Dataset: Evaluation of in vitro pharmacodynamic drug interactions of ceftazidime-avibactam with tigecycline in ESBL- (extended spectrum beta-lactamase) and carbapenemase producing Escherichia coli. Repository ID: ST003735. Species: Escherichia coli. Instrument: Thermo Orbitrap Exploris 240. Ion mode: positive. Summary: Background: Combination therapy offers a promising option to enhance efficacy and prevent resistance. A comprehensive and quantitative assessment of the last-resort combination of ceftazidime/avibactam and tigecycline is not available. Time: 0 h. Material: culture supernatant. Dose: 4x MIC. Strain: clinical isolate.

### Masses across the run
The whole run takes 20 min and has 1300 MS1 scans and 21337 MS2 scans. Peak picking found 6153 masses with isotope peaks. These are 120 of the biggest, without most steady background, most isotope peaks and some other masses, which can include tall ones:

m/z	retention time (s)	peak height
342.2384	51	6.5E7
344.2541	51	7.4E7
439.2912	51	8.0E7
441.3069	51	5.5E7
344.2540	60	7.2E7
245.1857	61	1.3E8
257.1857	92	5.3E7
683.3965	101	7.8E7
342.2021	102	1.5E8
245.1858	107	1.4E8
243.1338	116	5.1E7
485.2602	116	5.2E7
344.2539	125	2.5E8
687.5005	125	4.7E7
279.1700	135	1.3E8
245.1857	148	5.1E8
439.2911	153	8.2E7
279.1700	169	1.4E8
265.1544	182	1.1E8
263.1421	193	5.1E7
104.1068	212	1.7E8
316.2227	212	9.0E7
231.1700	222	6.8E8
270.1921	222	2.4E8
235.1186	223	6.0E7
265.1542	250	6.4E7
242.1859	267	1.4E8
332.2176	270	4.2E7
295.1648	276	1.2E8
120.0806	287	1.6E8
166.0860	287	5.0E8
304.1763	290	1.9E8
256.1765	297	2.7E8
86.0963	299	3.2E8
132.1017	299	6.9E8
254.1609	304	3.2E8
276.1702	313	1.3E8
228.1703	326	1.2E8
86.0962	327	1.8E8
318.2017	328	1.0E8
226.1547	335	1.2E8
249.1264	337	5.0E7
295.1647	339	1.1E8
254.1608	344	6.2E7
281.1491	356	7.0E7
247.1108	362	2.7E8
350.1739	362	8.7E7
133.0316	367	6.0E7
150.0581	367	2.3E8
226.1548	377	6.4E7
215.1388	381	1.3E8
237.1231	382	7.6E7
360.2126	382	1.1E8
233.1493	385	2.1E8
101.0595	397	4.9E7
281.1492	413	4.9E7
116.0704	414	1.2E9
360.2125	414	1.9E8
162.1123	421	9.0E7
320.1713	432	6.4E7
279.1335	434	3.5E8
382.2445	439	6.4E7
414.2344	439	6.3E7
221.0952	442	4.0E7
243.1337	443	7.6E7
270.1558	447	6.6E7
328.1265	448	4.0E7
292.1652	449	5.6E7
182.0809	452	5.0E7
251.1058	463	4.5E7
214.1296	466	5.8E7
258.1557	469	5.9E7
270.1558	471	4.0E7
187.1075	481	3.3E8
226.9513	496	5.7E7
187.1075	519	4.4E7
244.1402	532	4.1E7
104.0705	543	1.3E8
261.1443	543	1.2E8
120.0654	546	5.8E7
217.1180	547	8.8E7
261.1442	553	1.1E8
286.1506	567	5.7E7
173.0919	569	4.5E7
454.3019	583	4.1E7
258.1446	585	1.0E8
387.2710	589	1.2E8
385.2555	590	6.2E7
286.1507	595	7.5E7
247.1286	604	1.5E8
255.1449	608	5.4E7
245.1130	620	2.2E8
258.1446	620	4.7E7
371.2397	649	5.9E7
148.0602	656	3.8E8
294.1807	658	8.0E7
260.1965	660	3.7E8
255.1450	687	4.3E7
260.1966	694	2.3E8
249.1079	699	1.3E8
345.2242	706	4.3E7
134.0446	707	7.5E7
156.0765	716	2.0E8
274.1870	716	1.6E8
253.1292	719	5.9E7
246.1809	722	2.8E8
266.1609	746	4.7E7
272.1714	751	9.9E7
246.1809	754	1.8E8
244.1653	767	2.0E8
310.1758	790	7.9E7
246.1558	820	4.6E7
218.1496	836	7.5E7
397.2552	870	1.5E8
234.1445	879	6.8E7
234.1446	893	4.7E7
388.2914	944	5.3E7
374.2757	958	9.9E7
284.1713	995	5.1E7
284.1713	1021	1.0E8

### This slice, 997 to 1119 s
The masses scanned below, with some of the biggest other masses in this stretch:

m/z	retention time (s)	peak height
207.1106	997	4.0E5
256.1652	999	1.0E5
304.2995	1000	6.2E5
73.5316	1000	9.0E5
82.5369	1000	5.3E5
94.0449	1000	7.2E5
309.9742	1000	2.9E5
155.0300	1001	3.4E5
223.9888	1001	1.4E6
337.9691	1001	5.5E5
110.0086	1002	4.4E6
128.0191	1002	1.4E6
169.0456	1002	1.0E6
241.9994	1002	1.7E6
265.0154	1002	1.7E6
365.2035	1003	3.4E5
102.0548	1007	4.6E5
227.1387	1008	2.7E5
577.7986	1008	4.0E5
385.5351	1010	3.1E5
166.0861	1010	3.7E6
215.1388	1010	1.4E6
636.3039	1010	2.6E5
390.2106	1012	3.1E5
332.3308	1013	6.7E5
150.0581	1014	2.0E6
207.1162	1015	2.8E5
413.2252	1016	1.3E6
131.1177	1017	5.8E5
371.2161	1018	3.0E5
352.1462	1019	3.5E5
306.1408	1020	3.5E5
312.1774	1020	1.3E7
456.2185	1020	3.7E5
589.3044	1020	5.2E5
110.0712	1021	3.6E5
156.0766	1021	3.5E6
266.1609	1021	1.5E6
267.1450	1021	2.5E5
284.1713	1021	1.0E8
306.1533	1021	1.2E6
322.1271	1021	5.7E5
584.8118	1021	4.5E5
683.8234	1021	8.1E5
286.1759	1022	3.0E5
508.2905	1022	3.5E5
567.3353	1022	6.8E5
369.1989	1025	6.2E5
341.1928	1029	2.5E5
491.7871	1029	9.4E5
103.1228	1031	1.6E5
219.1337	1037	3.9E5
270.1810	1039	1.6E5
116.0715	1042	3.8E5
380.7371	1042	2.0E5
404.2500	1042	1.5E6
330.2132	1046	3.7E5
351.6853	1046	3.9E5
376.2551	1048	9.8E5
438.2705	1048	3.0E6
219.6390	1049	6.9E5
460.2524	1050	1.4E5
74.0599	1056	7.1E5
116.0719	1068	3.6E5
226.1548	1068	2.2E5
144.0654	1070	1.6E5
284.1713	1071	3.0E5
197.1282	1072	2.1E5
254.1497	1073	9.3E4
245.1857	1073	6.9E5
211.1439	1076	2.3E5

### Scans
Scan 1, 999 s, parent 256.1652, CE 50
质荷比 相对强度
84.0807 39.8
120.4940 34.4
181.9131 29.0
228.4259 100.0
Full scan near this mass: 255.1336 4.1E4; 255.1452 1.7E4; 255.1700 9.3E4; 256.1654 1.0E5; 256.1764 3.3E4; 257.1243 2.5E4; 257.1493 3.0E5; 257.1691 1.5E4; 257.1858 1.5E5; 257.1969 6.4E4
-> Best ion formula, uncertain: C12H22N3O3+. A better scan would help confirm this. Some main peaks are unassigned, so the spectrum may be mixed.

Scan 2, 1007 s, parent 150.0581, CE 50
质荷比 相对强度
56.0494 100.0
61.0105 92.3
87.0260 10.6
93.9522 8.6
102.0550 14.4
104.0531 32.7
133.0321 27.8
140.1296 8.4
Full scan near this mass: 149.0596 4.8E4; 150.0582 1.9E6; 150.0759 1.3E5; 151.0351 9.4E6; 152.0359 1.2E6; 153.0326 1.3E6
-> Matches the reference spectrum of Methionine. Formula C5H11NO2S, ion [M+H]+, structure CSCCC(N)C(=O)O. Belongs to Carboxylic acids and derivatives.
Fragment ions:
- 56.0494 = C3H6N+ loss of C2H6O2S
- 61.0105 = C2H5S+ loss of C3H7NO2
- 102.0550 = C4H8NO2+ loss of CH4S
- 104.0531 = C4H10NS+ loss of CH2O2
- 133.0321 = C5H9O2S+ loss of NH3

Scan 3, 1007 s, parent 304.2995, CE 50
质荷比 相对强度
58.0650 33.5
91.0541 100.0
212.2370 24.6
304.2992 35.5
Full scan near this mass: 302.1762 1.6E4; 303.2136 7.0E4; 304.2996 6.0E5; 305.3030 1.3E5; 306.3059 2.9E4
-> [M]+ of C21H38N: Benzododecinium, CCCCCCCCCCCC[N+](C)(C)Cc1ccccc1, or an isomer much like it. Class: Benzene and substituted derivatives.
Fragment ions:
- 58.0650 = C3H8N+
- 91.0541 = C7H7+
- 212.2370 = C14H30N+ loss of C7H8
- 304.2992 = C21H38N+ (precursor)

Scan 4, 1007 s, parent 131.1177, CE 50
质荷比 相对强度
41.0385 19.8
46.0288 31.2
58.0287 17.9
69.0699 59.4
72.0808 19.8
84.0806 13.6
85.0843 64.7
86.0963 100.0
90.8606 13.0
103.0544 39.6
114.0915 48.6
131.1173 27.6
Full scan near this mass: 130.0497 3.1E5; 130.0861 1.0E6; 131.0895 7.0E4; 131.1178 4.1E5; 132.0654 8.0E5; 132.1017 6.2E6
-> Likely formula C6H14N2O ([M+H]+, ion C6H15N2O+). Class: Carboxylic acids and derivatives.
Ranked candidates for C6H14N2O [M+H]+:
- N-(5-aminopentyl)formamide, NCCCCCNC=O (0.45)
- not listed (0.55)
Fragment ions:
- 41.0385 = C3H5+ loss of C3H10N2O
- 46.0288 = CH4NO+ loss of C5H11N
- 58.0287 = C2H4NO+ loss of C4H11N
- 69.0699 = C5H9+ loss of CH6N2O
- 72.0808 = C4H10N+ loss of C2H5NO
- 84.0806 = C5H10N+ loss of CH5NO
- 86.0963 = C5H12N+ loss of CH3NO
- 114.0915 = C6H12NO+ loss of NH3
- 131.1173 = C6H15N2O+ (precursor)

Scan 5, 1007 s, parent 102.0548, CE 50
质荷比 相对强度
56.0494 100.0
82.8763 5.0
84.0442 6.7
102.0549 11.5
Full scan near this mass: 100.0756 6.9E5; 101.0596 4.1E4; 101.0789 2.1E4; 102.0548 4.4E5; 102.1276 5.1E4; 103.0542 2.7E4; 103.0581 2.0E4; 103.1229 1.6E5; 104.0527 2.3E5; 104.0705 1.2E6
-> Composition C4H8NO2+; not identified further. May be an in-source fragment.
Fragment ions:
- 56.0494 = C3H6N+ loss of CH2O2
- 84.0442 = C4H6NO+ loss of H2O
- 102.0549 = C4H8NO2+ (precursor)

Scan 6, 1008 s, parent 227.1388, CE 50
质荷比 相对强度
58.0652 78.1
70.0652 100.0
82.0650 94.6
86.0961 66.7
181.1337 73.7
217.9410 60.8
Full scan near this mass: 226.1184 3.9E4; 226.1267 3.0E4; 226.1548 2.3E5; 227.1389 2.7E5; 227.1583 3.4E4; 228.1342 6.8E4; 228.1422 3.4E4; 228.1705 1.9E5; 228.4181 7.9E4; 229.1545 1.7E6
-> Likely formula C11H18N2O3 ([M+H]+, ion C11H19N2O3+). Class: Carboxylic acids and derivatives.
Fragment ions:
- 58.0652 = C3H8N+ loss of C8H11NO3
- 70.0652 = C4H8N+ loss of C7H11NO3
- 82.0650 = C5H8N+ loss of C6H11NO3
- 86.0961 = C5H12N+ loss of C6H7NO3
- 181.1337 = C10H17N2O+ loss of CH2O2

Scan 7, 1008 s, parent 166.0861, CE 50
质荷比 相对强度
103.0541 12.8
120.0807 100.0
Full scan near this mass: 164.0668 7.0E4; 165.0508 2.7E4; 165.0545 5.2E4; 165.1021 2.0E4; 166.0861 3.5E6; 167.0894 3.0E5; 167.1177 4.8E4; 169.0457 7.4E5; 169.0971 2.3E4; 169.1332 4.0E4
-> C9H11NO2, seen as [M+H]+. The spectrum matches Phenylalanine, NC(Cc1ccccc1)C(=O)O (MSI level 2). Class: Organic acids and derivatives > Carboxylic acids and derivatives.
Fragment ions:
- 103.0541 = C8H7+ loss of CH5NO2
- 120.0807 = C8H10N+ loss of CH2O2

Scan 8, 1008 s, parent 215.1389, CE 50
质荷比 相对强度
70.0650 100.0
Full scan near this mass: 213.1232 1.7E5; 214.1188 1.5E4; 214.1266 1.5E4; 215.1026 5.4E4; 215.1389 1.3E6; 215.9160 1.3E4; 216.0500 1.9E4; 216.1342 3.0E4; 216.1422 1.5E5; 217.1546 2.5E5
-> Likely formula C10H18N2O3 ([M+H]+, ion C10H19N2O3+). Class: Carboxylic acids and derivatives.
Fragment ions:
- 70.0650 = C4H8N+ loss of C6H11NO3

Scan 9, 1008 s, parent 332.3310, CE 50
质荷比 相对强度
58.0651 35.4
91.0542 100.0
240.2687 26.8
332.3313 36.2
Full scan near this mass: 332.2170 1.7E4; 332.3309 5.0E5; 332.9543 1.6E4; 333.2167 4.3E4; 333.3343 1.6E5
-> [M]+ of C23H42N: Benzyl-dimethyl-tetradecylammonium, CCCCCCCCCCCCCC[N+](C)(C)Cc1ccccc1, or an isomer much like it. Class: Benzene and substituted derivatives.
Fragment ions:
- 58.0651 = C3H8N+
- 91.0542 = C7H7+
- 240.2687 = C16H34N+ loss of C7H8
- 332.3313 = C23H42N+ (precursor)

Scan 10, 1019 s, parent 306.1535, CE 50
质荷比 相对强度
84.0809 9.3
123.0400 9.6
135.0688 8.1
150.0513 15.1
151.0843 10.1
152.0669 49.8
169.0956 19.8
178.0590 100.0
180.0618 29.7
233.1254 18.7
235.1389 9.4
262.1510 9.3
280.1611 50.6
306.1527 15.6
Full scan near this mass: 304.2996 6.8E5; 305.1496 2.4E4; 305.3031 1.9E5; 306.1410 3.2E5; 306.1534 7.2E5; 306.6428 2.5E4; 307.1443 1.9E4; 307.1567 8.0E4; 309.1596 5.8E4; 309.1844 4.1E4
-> Likely formula C12H21N5O3 ([M+Na]+, ion C12H21N5NaO3+). Class: Carboxylic acids and derivatives.
Ranked candidates for C12H21N5O3 [M+Na]+:
- lysylhistidine, NCCCCC(N)C(=O)NC(Cc1cnc[nH]1)C(=O)O (0.28)
- Histidinyl-Lysine, NCCCCC(NC(=O)C(N)Cc1c[nH]cn1)C(=O)O (0.06)
- not listed (0.66)
Fragment ions:
- 84.0809 = C5H10N+
- 151.0843 = C6H12N2NaO+ loss of C6H9N3O2
- 178.0590 = C6H9N3NaO2+ loss of C6H12N2O
- 233.1254 = C11H18N2NaO2+ loss of CH3N3O
- 306.1527 = C12H21N5NaO3+ (precursor)

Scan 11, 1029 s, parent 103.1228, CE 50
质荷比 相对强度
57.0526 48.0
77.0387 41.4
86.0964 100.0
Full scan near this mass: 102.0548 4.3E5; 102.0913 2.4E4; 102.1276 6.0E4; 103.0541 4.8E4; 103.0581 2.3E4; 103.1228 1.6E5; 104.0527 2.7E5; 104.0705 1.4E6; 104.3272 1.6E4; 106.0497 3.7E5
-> Likely formula C5H14N2 ([M+H]+, ion C5H15N2+). Class: Organonitrogen compounds.
Ranked candidates for C5H14N2 [M+H]+:
- Cadaverine, NCCCCCN (0.30)
- Dimethylaminopropylamine, CN(C)CCCN (0.04)
- N-Isopropylethylenediamine, CC(C)NCCN (0.03)
- not listed (0.63)
Fragment ions:
- 86.0964 = C5H12N+ loss of NH3

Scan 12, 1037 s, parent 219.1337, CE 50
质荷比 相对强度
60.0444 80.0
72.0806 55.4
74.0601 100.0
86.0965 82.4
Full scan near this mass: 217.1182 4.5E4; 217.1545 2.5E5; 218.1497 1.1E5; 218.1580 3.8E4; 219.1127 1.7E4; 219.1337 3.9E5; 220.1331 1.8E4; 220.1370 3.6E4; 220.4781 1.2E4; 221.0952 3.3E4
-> Likely formula C9H18N2O4 ([M+H]+, ion C9H19N2O4+). Class: Carboxylic acids and derivatives.
Fragment ions:
- 60.0444 = C2H6NO+ loss of C7H13NO3
- 72.0806 = C4H10N+ loss of C5H9NO4
- 74.0601 = C3H8NO+ loss of C6H11NO3
- 86.0965 = C5H12N+ loss of C4H7NO4

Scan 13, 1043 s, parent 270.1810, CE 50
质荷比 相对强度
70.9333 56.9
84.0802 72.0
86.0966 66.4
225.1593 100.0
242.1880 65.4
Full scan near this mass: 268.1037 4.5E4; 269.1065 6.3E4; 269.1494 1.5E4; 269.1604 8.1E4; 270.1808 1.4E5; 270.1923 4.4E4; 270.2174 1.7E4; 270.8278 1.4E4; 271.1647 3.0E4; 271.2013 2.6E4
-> Composition C13H24N3O3+; not identified further. Class: Carboxylic acids and derivatives.
Fragment ions:
- 84.0802 = C5H10N+ loss of C8H14N2O3
- 86.0966 = C5H12N+ loss of C8H12N2O3
- 225.1593 = C12H21N2O2+ loss of CH3NO

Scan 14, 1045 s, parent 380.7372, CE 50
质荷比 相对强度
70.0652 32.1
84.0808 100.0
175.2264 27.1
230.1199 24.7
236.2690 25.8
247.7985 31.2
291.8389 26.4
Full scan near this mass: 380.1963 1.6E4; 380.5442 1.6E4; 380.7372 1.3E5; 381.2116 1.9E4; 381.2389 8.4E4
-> Low-mass fragments fit 84.0808 C5H10N+, 70.0652 C4H8N+. Often a marker: 84.0808 (lysine or pipecolate immonium), 70.0652 (proline immonium); isomers are possible.

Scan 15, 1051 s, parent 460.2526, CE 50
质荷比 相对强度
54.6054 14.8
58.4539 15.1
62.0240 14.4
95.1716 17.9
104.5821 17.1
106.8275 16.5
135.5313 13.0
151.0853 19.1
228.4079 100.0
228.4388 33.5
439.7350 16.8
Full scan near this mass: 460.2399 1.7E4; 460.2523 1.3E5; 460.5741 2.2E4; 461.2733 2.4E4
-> Composition C21H35N5NaO5+; not identified further. This ion alone may not settle the call. Some main peaks are unassigned, so the spectrum may be mixed.

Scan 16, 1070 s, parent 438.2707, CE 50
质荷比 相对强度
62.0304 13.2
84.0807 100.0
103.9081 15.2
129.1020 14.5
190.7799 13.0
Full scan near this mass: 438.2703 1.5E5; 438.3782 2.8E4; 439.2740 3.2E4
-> Best ion formula, uncertain: C21H36N5O5+.
Ranked candidates for C21H35N5O5 [M+H]+:
- Lysyl-tyrosyl-lysine acetate, NCCCCC(N)C(=O)NC(Cc1ccc(O)cc1)C(=O)NC(CCCCN)C(=O)O (0.20)
- Lys-Lys-Tyr, NCCCCC(N)C(=O)NC(CCCCN)C(=O)NC(Cc1ccc(O)cc1)C(=O)O (0.07)
- not listed (0.73)
Fragment ions:
- 84.0807 = C5H10N+
- 129.1020 = C6H13N2O+

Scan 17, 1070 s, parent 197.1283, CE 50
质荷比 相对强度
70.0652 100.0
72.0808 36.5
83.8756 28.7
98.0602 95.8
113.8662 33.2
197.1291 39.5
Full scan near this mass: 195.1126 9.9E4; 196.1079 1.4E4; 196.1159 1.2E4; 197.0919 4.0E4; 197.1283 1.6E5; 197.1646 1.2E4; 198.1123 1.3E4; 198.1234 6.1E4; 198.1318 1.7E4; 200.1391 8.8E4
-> Likely formula C10H16N2O2 ([M+H]+, ion C10H17N2O2+).
Ranked candidates for C10H18N2O3 [M+H-H2O]+:
- Valylproline, CC(C)C(N)C(=O)N1CCCC1C(=O)O (0.11)
- not listed (0.89)
Fragment ions:
- 70.0652 = C4H8N+ loss of C6H9NO2
- 72.0808 = C4H10N+ loss of C6H7NO2
- 98.0602 = C5H8NO+ loss of C5H9NO
- 197.1291 = C10H17N2O2+ (precursor)

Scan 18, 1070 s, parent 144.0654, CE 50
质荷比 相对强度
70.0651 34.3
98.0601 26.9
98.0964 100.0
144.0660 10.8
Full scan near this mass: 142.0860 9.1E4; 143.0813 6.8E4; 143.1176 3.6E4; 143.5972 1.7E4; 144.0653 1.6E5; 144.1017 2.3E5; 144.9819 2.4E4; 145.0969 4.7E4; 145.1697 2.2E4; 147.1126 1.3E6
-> Likely formula C6H9NO3 ([M+H]+, ion C6H10NO3+). The spectrum may be mixed.

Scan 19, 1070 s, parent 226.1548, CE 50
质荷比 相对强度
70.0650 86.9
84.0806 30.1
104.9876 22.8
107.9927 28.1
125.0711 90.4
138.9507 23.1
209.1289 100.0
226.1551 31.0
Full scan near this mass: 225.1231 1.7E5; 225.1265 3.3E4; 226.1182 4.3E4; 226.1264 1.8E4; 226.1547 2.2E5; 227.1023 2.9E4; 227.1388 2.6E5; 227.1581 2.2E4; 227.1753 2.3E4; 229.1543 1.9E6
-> Likely formula C11H19N3O2 ([M+H]+, ion C11H20N3O2+). Class: Carboxylic acids and derivatives.
Fragment ions:
- 70.0650 = C4H8N+ loss of C7H12N2O2
- 84.0806 = C5H10N+ loss of C6H10N2O2
- 125.0711 = C6H9N2O+ loss of C5H11NO
- 209.1289 = C11H17N2O2+ loss of NH3
- 226.1551 = C11H20N3O2+ (precursor)

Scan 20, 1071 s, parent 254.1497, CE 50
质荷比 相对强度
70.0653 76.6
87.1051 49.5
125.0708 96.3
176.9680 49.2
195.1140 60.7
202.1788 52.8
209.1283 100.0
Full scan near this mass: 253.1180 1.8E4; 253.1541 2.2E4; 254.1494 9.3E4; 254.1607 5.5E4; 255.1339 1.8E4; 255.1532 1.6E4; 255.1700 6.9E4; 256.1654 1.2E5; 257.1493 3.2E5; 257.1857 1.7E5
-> Composition C12H20N3O3+; not identified further. Class: Carboxylic acids and derivatives. A better scan would help confirm this.
Fragment ions:
- 70.0653 = C4H8N+ loss of C8H12N2O3
- 125.0708 = C6H9N2O+ loss of C6H11NO2
- 209.1283 = C11H17N2O2+ loss of CH3NO

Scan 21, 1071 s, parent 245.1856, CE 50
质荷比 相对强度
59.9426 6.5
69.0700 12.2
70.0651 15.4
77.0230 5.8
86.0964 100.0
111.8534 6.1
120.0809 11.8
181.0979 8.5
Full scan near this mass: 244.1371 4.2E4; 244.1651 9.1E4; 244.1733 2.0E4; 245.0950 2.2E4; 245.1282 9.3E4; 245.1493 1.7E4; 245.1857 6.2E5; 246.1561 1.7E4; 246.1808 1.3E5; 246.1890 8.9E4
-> [M+H]+ of C12H24N2O3; a weak lead is H-Leu-Ile-OH, CCC(C)C(NC(=O)C(N)CC(C)C)C(=O)O or something close to it. Class: Carboxylic acids and derivatives.
Fragment ions:
- 69.0700 = C5H9+ loss of C7H16N2O3
- 70.0651 = C4H8N+ loss of C8H17NO3
- 77.0230 = C2H5O3+ loss of C10H20N2
- 86.0964 = C5H12N+ loss of C7H13NO3
- 120.0809 = C8H10N+

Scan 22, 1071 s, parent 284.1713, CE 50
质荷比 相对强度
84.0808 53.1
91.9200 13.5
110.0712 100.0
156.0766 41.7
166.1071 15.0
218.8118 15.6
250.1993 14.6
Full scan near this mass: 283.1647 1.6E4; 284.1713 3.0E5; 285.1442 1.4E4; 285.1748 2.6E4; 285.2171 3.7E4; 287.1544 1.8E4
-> [M+H]+ of C12H21N5O3; a weak lead is lysylhistidine, NCCCCC(N)C(=O)NC(Cc1cnc[nH]1)C(=O)O or something close to it. Class: Carboxylic acids and derivatives.
Fragment ions:
- 84.0808 = C5H10N+
- 110.0712 = C5H8N3+ loss of C7H14N2O3
- 156.0766 = C6H10N3O2+ loss of C6H12N2O

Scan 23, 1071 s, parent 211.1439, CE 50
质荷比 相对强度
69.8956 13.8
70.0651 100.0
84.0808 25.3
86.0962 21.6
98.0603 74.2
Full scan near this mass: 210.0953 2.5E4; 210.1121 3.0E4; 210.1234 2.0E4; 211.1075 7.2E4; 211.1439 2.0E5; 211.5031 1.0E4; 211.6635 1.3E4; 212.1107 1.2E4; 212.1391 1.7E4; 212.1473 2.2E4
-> Likely formula C11H18N2O2 ([M+H]+, ion C11H19N2O2+). Class: Carboxylic acids and derivatives.
Fragment ions:
- 70.0651 = C4H8N+ loss of C7H11NO2
- 84.0808 = C5H10N+ loss of C6H9NO2
- 86.0962 = C5H12N+ loss of C6H7NO2
- 98.0603 = C5H8NO+ loss of C6H11NO

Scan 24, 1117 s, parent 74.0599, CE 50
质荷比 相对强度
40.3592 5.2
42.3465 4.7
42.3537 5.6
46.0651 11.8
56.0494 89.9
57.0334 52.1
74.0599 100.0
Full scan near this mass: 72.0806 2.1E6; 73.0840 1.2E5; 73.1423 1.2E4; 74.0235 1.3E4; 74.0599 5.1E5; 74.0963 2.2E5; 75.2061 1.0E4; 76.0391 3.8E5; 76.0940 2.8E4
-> Likely formula C3H7NO ([M+H]+, ion C3H8NO+).
Ranked candidates for C3H7NO [M+H]+:
- Aminoacetone, CC(=O)CN (0.39)
- Propanamide, CCC(N)=O (0.09)
- 2-aminoprop-2-en-1-ol, C=C(N)CO (0.03)
- not listed (0.49)
Fragment ions:
- 46.0651 = C2H8N+ loss of CO
- 56.0494 = C3H6N+ loss of H2O
- 57.0334 = C3H5O+ loss of NH3
- 74.0599 = C3H8NO+ (precursor)

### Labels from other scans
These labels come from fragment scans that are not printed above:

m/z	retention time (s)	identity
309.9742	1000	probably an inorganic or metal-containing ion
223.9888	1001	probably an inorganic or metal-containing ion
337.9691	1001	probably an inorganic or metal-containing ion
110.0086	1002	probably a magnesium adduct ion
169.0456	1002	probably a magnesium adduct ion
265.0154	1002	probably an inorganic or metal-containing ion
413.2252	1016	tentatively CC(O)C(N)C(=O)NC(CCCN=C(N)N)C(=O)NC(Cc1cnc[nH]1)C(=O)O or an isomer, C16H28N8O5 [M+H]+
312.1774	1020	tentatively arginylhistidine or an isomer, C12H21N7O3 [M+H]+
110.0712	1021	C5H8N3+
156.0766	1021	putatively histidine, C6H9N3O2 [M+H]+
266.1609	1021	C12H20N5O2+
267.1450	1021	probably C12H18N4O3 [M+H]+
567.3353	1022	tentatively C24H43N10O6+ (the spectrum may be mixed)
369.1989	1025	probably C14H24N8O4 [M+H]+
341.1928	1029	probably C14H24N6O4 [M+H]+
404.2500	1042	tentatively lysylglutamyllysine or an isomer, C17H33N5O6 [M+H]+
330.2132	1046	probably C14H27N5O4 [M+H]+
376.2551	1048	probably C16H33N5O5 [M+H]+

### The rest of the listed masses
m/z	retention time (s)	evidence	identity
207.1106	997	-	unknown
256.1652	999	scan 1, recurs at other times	tentatively C12H22N3O3+ (the spectrum may be mixed) (perhaps background, or a peak's tail)
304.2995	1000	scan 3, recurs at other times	Benzododecinium or an isomer, C21H38N [M]+, usually a lab contaminant (perhaps background, or a peak's tail)
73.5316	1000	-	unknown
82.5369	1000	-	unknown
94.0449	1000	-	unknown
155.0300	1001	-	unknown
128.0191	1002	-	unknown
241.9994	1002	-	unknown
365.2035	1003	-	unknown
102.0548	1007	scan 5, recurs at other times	C4H8NO2+ (perhaps background, or a peak's tail)
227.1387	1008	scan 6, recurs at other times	probably C11H18N2O3 [M+H]+ (perhaps background, or a peak's tail)
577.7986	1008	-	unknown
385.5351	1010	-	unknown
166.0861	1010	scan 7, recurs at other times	putatively Phenylalanine, C9H11NO2 [M+H]+ (perhaps background, or a peak's tail)
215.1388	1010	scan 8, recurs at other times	probably C10H18N2O3 [M+H]+ (perhaps background, or a peak's tail)
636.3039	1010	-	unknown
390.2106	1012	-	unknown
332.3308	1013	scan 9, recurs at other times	Benzyl-dimethyl-tetradecylammonium or an isomer, C23H42N [M]+, usually a lab contaminant (perhaps background, or a peak's tail)
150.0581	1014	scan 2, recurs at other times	putatively Methionine, C5H11NO2S [M+H]+ (perhaps background, or a peak's tail)
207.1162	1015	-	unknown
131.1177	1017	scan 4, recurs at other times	probably C6H14N2O [M+H]+ (perhaps background, or a peak's tail)
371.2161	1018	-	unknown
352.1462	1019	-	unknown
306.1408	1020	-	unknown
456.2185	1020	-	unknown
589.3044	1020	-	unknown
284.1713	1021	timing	probably [M+H]+ of the molecule that gives 306.1533 (C12H21N5O3)
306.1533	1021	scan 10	probably C12H21N5O3 [M+Na]+
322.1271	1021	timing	probably [M+K]+ of the molecule that gives 306.1533 (C12H21N5O3)
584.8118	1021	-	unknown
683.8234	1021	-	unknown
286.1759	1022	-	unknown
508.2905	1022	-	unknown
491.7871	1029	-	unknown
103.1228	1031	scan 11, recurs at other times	probably C5H14N2 [M+H]+ (perhaps background, or a peak's tail)
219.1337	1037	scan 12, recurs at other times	probably C9H18N2O4 [M+H]+ (perhaps background, or a peak's tail)
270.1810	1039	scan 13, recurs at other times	C13H24N3O3+ (perhaps background, or a peak's tail)
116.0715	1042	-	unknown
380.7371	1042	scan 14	unknown
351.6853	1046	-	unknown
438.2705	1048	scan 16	tentatively C21H36N5O5+
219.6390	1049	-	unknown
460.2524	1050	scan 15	probably C21H35N5NaO5+ (the spectrum may be mixed)
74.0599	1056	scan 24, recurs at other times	probably C3H7NO [M+H]+ (perhaps background, or a peak's tail)
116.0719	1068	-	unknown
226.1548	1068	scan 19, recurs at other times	probably C11H19N3O2 [M+H]+ (perhaps background, or a peak's tail)
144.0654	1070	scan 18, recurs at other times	probably C6H9NO3 [M+H]+ (the spectrum may be mixed) (perhaps background, or a peak's tail)
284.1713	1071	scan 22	tentatively lysylhistidine or an isomer, C12H21N5O3 [M+H]+
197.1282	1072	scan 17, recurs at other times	probably C10H16N2O2 [M+H]+ (perhaps background, or a peak's tail)
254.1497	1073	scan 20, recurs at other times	probably C12H20N3O3+ (perhaps background, or a peak's tail)
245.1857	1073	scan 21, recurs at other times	tentatively H-Leu-Ile-OH or an isomer, C12H24N2O3 [M+H]+ (perhaps background, or a peak's tail)
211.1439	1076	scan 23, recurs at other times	probably C11H18N2O2 [M+H]+ (perhaps background, or a peak's tail)

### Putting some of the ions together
- At 1021 s, 3 masses probably come from one molecule, C12H21N5O3: 306.1533 [M+Na]+, 284.1713 [M+H]+ and 322.1271 [M+K]+.